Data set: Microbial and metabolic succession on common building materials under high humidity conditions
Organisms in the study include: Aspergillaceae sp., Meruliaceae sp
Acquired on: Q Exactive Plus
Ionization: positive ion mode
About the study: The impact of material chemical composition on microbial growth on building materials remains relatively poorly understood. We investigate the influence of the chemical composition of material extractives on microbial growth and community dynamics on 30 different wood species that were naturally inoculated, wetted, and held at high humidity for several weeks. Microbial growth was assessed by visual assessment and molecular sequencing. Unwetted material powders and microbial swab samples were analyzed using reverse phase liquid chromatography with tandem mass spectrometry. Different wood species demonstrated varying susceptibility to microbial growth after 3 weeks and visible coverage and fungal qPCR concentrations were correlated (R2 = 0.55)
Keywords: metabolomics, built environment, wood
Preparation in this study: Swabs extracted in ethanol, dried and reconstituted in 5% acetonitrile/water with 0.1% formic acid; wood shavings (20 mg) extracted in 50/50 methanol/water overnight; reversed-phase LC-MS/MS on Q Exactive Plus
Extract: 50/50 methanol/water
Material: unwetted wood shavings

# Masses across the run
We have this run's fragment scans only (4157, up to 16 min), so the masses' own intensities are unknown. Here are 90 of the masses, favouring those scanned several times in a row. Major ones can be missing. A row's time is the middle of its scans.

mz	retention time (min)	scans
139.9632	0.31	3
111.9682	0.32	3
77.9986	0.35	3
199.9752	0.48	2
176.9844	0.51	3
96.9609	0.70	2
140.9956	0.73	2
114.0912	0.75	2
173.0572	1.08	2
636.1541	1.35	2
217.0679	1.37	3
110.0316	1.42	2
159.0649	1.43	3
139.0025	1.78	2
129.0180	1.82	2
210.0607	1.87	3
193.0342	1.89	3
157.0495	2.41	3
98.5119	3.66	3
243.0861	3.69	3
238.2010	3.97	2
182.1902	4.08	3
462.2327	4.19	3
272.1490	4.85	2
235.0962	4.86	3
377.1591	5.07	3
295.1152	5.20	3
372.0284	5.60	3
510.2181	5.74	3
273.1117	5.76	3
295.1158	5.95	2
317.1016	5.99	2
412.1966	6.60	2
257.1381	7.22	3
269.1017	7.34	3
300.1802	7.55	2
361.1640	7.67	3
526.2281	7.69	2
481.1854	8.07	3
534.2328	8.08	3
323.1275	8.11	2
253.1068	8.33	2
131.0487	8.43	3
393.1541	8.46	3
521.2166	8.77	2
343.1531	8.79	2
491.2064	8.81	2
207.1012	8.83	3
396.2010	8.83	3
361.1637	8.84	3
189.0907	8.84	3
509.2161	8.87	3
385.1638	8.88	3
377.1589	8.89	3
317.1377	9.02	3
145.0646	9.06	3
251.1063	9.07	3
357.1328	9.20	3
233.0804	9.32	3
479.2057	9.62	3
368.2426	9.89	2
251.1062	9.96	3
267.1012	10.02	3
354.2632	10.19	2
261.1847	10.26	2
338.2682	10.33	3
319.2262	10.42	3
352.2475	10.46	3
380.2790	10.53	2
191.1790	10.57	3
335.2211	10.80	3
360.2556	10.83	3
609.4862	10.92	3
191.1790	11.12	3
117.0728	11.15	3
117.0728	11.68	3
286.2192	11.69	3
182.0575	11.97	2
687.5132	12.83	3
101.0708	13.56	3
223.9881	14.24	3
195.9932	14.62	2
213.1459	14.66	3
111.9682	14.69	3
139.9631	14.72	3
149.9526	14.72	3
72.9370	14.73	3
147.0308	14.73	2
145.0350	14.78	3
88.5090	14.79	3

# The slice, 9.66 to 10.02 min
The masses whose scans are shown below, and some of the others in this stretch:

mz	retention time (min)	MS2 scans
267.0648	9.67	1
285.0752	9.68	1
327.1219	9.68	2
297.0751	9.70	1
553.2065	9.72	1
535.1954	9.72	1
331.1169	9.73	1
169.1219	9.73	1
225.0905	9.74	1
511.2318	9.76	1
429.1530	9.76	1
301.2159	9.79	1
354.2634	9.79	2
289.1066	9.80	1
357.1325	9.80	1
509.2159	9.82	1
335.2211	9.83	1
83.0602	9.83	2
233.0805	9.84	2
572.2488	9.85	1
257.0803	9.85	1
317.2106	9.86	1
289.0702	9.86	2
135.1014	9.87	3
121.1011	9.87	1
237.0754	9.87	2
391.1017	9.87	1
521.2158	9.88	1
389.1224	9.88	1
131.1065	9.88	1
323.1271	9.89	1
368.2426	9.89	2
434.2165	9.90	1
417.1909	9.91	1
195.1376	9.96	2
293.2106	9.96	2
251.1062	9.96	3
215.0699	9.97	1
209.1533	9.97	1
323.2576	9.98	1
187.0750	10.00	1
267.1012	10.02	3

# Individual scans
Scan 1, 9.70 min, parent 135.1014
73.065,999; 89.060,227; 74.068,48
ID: Ion formula C6H15O3+; adduct and structure open. Class: Organooxygen compounds.
Peaks: 73.065 = C4H9O+ | 89.060 = C4H9O2+

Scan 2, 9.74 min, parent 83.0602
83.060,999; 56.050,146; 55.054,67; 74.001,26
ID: Likely formula C4H6N2 ([M+H]+, ion C4H7N2+).
Ranked candidates for C4H6N2 [M+H]+: 35% Fomepizole, Cc1cn[nH]c1 | 8% 4-methylimidazole, Cc1cnc[nH]1 | 7% 1-Methylimidazole, Cn1ccnc1 | 50% other
Peaks: 56.050 = C3H6N+ | 83.060 = precursor

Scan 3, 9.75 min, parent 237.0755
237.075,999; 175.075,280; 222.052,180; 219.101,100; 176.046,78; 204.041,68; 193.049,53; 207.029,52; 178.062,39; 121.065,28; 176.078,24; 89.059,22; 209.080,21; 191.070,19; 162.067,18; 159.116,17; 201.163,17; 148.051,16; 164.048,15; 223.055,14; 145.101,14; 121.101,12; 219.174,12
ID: [M+H]+ of C12H12O5; probably 6,7,8-trimethoxychromen-2-one, COc1cc2ccc(=O)oc2c(OC)c1OC or a near isomer.
Ranked candidates for C12H12O5 [M+H]+: 44% 6,7,8-trimethoxychromen-2-one, COc1cc2ccc(=O)oc2c(OC)c1OC | 7% 5,6,7-Trimethoxycoumarin, COc1cc2oc(=O)ccc2c(OC)c1OC | 49% other
Peaks: 89.059 = C4H9O2+ | 121.065 = C8H9O+ | 121.101 = C9H13+ | 175.075 = C11H11O2+ | 176.046 = C10H8O3+• | 178.062 = C10H10O3+• | 191.070 = C11H11O3+ | 193.049 = C10H9O4+ | 204.041 = C11H8O4+• | 207.029 = C10H7O5+ | 209.080 = C11H13O4+ | 222.052 = C11H10O5+• | 237.075 = precursor

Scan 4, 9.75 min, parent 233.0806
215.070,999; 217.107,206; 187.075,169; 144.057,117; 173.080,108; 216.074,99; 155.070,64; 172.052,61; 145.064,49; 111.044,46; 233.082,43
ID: Ion formula C13H13O4+; adduct and structure open.
Peaks: 111.044 = C6H7O2+ | 144.057 = C10H8O+• | 145.064 = C10H9O+ | 187.075 = C12H11O2+ | 215.070 = C13H11O3+ | 233.082 = precursor

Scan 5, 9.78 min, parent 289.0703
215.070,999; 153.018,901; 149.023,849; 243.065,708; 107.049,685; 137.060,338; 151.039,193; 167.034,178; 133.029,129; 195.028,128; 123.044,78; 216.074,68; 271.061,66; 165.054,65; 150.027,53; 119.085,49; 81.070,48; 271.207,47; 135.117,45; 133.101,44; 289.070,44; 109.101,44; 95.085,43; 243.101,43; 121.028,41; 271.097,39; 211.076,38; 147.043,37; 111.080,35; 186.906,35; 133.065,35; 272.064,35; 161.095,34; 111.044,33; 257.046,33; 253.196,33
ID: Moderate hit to Dihydrokaempferol, O=C1c2c(O)cc(O)cc2OC(c2ccc(O)cc2)C1O; C15H12O6 as [M+H]+. The formula is firmer than the structure.
Peaks: 107.049 = C7H7O+ | 111.044 = C6H7O2+ | 121.028 = C7H5O2+ | 123.044 = C7H7O2+ | 149.023 = C8H5O3+ | 153.018 = C7H5O4+ | 167.034 = C8H7O4+ | 195.028 = C9H7O5+ | 215.070 = C13H11O3+ | 243.065 = C14H11O4+ | 271.061 = C15H11O5+ | 289.070 = precursor

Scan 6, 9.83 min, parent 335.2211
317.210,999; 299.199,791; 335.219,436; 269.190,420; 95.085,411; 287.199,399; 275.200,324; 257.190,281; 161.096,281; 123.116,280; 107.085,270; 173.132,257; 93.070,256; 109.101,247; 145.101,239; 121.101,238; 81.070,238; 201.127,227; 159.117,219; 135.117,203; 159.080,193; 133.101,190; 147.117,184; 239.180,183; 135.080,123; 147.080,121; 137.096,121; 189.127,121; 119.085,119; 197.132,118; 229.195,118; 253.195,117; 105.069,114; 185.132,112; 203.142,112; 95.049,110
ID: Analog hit: Verrucarol | CC1=CC2OC3CC(O)C(C)(C2(CO)CC1)C31CO1 | [M+H]+ | delta +68.0626 | +C5H8. Ion C20H31O4+, neutral C20H30O4. The link is tentative.
Peaks: 81.070 = C6H9+ | 93.070 = C7H9+ | 95.049 = C6H7O+ | 95.085 = C7H11+ | 105.069 = C8H9+ | 107.085 = C8H11+ | 109.101 = C8H13+ | 119.085 = C9H11+ | 121.101 = C9H13+ | 133.101 = C10H13+ | 135.080 = C9H11O+ | 135.117 = C10H15+ | 145.101 = C11H13+ | 147.080 = C10H11O+ | 147.117 = C11H15+ | 159.117 = C12H15+ | 161.096 = C11H13O+ | 173.132 = C13H17+ | 185.132 = C14H17+ | 189.127 = C13H17O+ | 201.127 = C14H17O+ | 203.142 = C14H19O+ | 229.195 = C17H25+ | 253.195 = C19H25+ | 257.190 = C18H25O+ | 269.190 = C19H25O+ | 287.199 = C19H27O2+ | 299.199 = C20H27O2+ | 317.210 = C20H29O3+ | 335.219 = precursor

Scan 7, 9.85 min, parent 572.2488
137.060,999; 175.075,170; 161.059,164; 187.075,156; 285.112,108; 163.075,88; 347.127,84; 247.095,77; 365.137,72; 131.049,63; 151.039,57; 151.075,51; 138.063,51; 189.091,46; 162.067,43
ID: Likely formula C30H34O10 ([M+NH4]+, ion C30H38NO10+).
Peaks: 131.049 = C9H7O+ | 137.060 = C8H9O2+ | 151.039 = C8H7O3+ | 151.075 = C9H11O2+ | 161.059 = C10H9O2+ | 163.075 = C10H11O2+ | 175.075 = C11H11O2+ | 187.075 = C12H11O2+ | 189.091 = C12H13O2+ | 247.095 = C14H15O4+ | 285.112 = C17H17O4+ | 347.127 = C22H19O4+ | 365.137 = C22H21O5+

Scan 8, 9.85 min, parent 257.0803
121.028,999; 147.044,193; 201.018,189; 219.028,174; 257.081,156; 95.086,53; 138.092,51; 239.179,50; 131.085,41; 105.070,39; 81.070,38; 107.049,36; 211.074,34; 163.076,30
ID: Likely formula C15H12O4 ([M+H]+, ion C15H13O4+).
Ranked candidates for C15H12O4 [M+H]+: 4% 2-(2,5-dihydroxyphenyl)-2,3-dihydrochromen-4-one, O=C1CC(c2cc(O)ccc2O)Oc2ccccc21 | 3% 2',3,4-trihydroxy-trans-chalcone, O=C(C=Cc1ccc(O)c(O)c1)c1ccccc1O | 3% 2-(2,3-dihydroxyphenyl)-2,3-dihydrochromen-4-one, O=C1CC(c2cccc(O)c2O)Oc2ccccc21 | 90% other
Peaks: 121.028 = C7H5O2+ | 147.044 = C9H7O2+ | 257.081 = precursor

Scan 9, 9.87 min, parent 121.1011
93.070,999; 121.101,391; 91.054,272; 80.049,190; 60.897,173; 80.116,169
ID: Ion formula C9H13+; adduct and structure open.
Peaks: 91.054 = C7H7+ | 93.070 = C7H9+ | 121.101 = precursor

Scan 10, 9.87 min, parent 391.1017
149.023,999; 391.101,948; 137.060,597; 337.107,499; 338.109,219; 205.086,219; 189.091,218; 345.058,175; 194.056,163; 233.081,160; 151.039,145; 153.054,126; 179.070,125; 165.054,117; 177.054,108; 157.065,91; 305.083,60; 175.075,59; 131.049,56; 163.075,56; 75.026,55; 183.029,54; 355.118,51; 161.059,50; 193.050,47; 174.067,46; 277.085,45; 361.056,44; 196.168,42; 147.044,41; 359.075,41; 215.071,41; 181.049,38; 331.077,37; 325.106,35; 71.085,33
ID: Best ion formula, uncertain: C19H19O9+.
Peaks: 131.049 = C9H7O+ | 137.060 = C8H9O2+ | 147.044 = C9H7O2+ | 149.023 = C8H5O3+ | 151.039 = C8H7O3+ | 153.054 = C8H9O3+ | 157.065 = C11H9O+ | 161.059 = C10H9O2+ | 163.075 = C10H11O2+ | 165.054 = C9H9O3+ | 175.075 = C11H11O2+ | 177.054 = C10H9O3+ | 179.070 = C10H11O3+ | 183.029 = C8H7O5+ | 189.091 = C12H13O2+ | 193.050 = C10H9O4+ | 205.086 = C12H13O3+ | 215.071 = C13H11O3+ | 233.081 = C13H13O4+ | 277.085 = C18H13O3+ | 359.075 = C18H15O8+ | 361.056 = C17H13O9+ | 391.101 = precursor

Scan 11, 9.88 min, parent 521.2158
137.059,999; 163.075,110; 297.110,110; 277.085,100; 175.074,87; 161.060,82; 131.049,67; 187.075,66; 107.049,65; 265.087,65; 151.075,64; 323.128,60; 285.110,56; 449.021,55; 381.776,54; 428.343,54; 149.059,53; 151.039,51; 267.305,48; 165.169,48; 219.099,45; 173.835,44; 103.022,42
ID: Ion formula C30H33O8+; adduct and structure open. Class: 2-arylbenzofuran flavonoids.
Peaks: 107.049 = C7H7O+ | 131.049 = C9H7O+ | 137.059 = C8H9O2+ | 149.059 = C9H9O2+ | 151.039 = C8H7O3+ | 151.075 = C9H11O2+ | 161.060 = C10H9O2+ | 163.075 = C10H11O2+ | 175.074 = C11H11O2+ | 187.075 = C12H11O2+ | 277.085 = C18H13O3+ | 323.128 = C20H19O4+

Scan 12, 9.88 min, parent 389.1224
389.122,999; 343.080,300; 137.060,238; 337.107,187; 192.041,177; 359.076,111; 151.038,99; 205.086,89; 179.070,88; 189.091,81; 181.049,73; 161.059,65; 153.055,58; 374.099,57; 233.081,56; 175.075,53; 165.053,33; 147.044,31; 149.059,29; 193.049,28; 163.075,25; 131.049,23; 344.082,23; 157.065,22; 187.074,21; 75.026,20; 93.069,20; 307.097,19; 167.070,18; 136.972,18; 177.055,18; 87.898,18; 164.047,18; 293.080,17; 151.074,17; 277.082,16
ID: Best ion formula, uncertain: C20H21O8+.
Ranked candidates for C20H20O8 [M+H]+: 18% Epoxyquinol B, CC1OC2C3=C(C(=O)C4OC4C3O)C1C1C(C)OC=C3C(O)C4OC4C(=O)C321 | 3% COc1ccc(C2Oc3c(ccc(OC)c3OC)C3OC(=O)OC23)cc1OC | 79% other
Peaks: 93.069 = C7H9+ | 131.049 = C9H7O+ | 137.060 = C8H9O2+ | 147.044 = C9H7O2+ | 149.059 = C9H9O2+ | 151.038 = C8H7O3+ | 151.074 = C9H11O2+ | 153.055 = C8H9O3+ | 157.065 = C11H9O+ | 161.059 = C10H9O2+ | 163.075 = C10H11O2+ | 165.053 = C9H9O3+ | 167.070 = C9H11O3+ | 175.075 = C11H11O2+ | 177.055 = C10H9O3+ | 179.070 = C10H11O3+ | 181.049 = C9H9O4+ | 187.074 = C12H11O2+ | 189.091 = C12H13O2+ | 192.041 = C10H8O4+• | 193.049 = C10H9O4+ | 205.086 = C12H13O3+ | 233.081 = C13H13O4+ | 293.080 = C18H13O4+ | 307.097 = C19H15O4+ | 343.080 = C18H15O7+ | 359.076 = C18H15O8+ | 374.099 = C19H18O8+• | 389.122 = precursor

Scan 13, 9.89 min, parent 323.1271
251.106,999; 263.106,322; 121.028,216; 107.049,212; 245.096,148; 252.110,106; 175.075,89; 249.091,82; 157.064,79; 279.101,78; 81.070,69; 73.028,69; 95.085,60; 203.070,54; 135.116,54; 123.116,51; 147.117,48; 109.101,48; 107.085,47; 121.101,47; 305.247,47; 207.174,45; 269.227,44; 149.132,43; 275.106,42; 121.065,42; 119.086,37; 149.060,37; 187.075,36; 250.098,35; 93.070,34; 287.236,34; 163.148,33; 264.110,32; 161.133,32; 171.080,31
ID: Best ion formula, uncertain: C20H19O4+.
Peaks: 73.028 = C3H5O2+ | 81.070 = C6H9+ | 95.085 = C7H11+ | 107.049 = C7H7O+ | 107.085 = C8H11+ | 109.101 = C8H13+ | 121.028 = C7H5O2+ | 121.065 = C8H9O+ | 121.101 = C9H13+ | 157.064 = C11H9O+ | 175.075 = C11H11O2+ | 203.070 = C12H11O3+ | 245.096 = C18H13O+ | 249.091 = C17H13O2+ | 251.106 = C17H15O2+ | 263.106 = C18H15O2+ | 275.106 = C19H15O2+ | 279.101 = C18H15O3+

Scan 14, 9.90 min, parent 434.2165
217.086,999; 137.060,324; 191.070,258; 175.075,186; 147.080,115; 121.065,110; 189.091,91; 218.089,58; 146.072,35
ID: Ion formula C23H32NO7+; adduct and structure open.
Peaks: 121.065 = C8H9O+ | 137.060 = C8H9O2+ | 147.080 = C10H11O+ | 175.075 = C11H11O2+ | 189.091 = C12H13O2+ | 191.070 = C11H11O3+ | 217.086 = C13H13O3+

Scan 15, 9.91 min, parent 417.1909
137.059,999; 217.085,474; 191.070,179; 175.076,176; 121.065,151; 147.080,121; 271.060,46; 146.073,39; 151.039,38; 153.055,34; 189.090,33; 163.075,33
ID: Best ion formula, uncertain: C23H29O7+.
Peaks: 121.065 = C8H9O+ | 137.059 = C8H9O2+ | 147.080 = C10H11O+ | 175.076 = C11H11O2+ | 191.070 = C11H11O3+ | 217.085 = C13H13O3+ | 271.060 = C15H11O5+

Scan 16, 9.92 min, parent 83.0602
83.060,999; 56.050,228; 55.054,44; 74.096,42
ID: Likely formula C4H6N2 ([M+H]+, ion C4H7N2+).
Ranked candidates for C4H6N2 [M+H]+: 38% Fomepizole, Cc1cn[nH]c1 | 7% 4-methylimidazole, Cc1cnc[nH]1 | 55% other
Peaks: 56.050 = C3H6N+ | 83.060 = precursor

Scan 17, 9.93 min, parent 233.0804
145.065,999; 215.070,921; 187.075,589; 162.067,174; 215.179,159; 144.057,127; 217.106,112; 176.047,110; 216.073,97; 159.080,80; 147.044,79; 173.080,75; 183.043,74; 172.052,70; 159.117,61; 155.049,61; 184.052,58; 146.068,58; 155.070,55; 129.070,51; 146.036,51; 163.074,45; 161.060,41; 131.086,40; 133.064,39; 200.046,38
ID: Ion formula C13H13O4+; adduct and structure open.
Peaks: 129.070 = C10H9+ | 131.086 = C10H11+ | 144.057 = C10H8O+• | 145.065 = C10H9O+ | 147.044 = C9H7O2+ | 155.049 = C11H7O+ | 159.080 = C11H11O+ | 161.060 = C10H9O2+ | 162.067 = C10H10O2+• | 163.074 = C10H11O2+ | 176.047 = C10H8O3+• | 183.043 = C12H7O2+ | 187.075 = C12H11O2+ | 215.070 = C13H11O3+

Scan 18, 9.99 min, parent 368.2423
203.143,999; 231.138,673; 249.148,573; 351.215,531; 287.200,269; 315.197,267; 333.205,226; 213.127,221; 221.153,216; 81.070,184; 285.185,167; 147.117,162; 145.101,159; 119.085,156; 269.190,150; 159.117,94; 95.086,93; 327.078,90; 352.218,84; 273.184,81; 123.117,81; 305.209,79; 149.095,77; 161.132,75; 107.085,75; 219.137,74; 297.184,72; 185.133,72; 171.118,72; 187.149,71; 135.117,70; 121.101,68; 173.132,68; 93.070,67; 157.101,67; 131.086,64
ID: Likely formula C20H30O5 ([M+NH4]+, ion C20H34NO5+).
Peaks: 81.070 = C6H9+ | 93.070 = C7H9+ | 95.086 = C7H11+ | 107.085 = C8H11+ | 119.085 = C9H11+ | 121.101 = C9H13+ | 123.117 = C9H15+ | 131.086 = C10H11+ | 135.117 = C10H15+ | 145.101 = C11H13+ | 147.117 = C11H15+ | 149.095 = C10H13O+ | 157.101 = C12H13+ | 159.117 = C12H15+ | 161.132 = C12H17+ | 173.132 = C13H17+ | 185.133 = C14H17+ | 187.149 = C14H19+ | 203.143 = C14H19O+ | 219.137 = C14H19O2+ | 221.153 = C14H21O2+ | 249.148 = C15H21O3+ | 269.190 = C19H25O+ | 273.184 = C18H25O2+ | 285.185 = C19H25O2+ | 287.200 = C19H27O2+ | 297.184 = C20H25O2+ | 333.205 = C20H29O4+ | 351.215 = C20H31O5+

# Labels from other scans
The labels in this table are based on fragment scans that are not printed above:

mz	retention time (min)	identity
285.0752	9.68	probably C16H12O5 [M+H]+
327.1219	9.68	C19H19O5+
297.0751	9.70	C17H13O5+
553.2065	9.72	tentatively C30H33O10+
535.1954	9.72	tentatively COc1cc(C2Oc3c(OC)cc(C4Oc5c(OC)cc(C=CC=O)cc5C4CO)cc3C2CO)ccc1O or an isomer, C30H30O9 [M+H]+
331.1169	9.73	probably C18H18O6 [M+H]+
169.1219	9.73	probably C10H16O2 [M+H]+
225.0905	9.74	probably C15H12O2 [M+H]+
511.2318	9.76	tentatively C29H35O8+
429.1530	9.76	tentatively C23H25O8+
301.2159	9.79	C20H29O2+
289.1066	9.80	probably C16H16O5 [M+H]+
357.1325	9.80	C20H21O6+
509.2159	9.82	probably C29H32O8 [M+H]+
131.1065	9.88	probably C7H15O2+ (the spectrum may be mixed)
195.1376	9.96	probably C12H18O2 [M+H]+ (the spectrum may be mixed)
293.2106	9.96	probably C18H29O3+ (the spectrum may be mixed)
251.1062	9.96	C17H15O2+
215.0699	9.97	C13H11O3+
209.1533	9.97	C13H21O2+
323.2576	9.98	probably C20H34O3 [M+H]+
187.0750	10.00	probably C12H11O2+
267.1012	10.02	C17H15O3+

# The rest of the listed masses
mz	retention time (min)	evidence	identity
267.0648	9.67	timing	probably [M+H-H2O]+ of the molecule that gives 285.0752 (C16H12O5)
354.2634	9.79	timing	probably [2M+NH4]+ of the molecule that gives 169.1219 (C10H16O2)
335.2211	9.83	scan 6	probably C20H30O4 [M+H]+
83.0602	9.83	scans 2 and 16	probably C4H6N2 [M+H]+
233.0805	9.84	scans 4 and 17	C13H13O4+
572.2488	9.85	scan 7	probably C30H34O10 [M+NH4]+
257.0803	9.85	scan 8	probably C15H12O4 [M+H]+
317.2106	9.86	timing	probably [M+H-H2O]+ of the molecule that gives 335.2211 (C20H30O4)
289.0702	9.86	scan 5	tentatively Dihydrokaempferol or an isomer, C15H12O6 [M+H]+
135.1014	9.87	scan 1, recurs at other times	C6H15O3+ (perhaps background, or a peak's tail)
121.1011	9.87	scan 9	C9H13+
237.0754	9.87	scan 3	likely 6,7,8-trimethoxychromen-2-one or an isomer, C12H12O5 [M+H]+
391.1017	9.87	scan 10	tentatively C19H19O9+
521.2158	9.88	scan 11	C30H33O8+
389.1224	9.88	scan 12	tentatively C20H21O8+
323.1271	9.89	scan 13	tentatively C20H19O4+
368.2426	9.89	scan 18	probably C20H30O5 [M+NH4]+
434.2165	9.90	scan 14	C23H32NO7+
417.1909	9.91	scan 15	tentatively C23H29O7+

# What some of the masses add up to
- At 9.68 min, 2 masses probably come from one molecule, C16H12O5: 285.0752 [M+H]+ and 267.0648 [M+H-H2O]+.
- At 9.73 min, 2 masses probably come from one molecule, C10H16O2: 169.1219 [M+H]+ and 354.2634 [2M+NH4]+.
- At 9.83 min, 2 masses probably come from one molecule, C20H30O4: 335.2211 [M+H]+ and 317.2106 [M+H-H2O]+.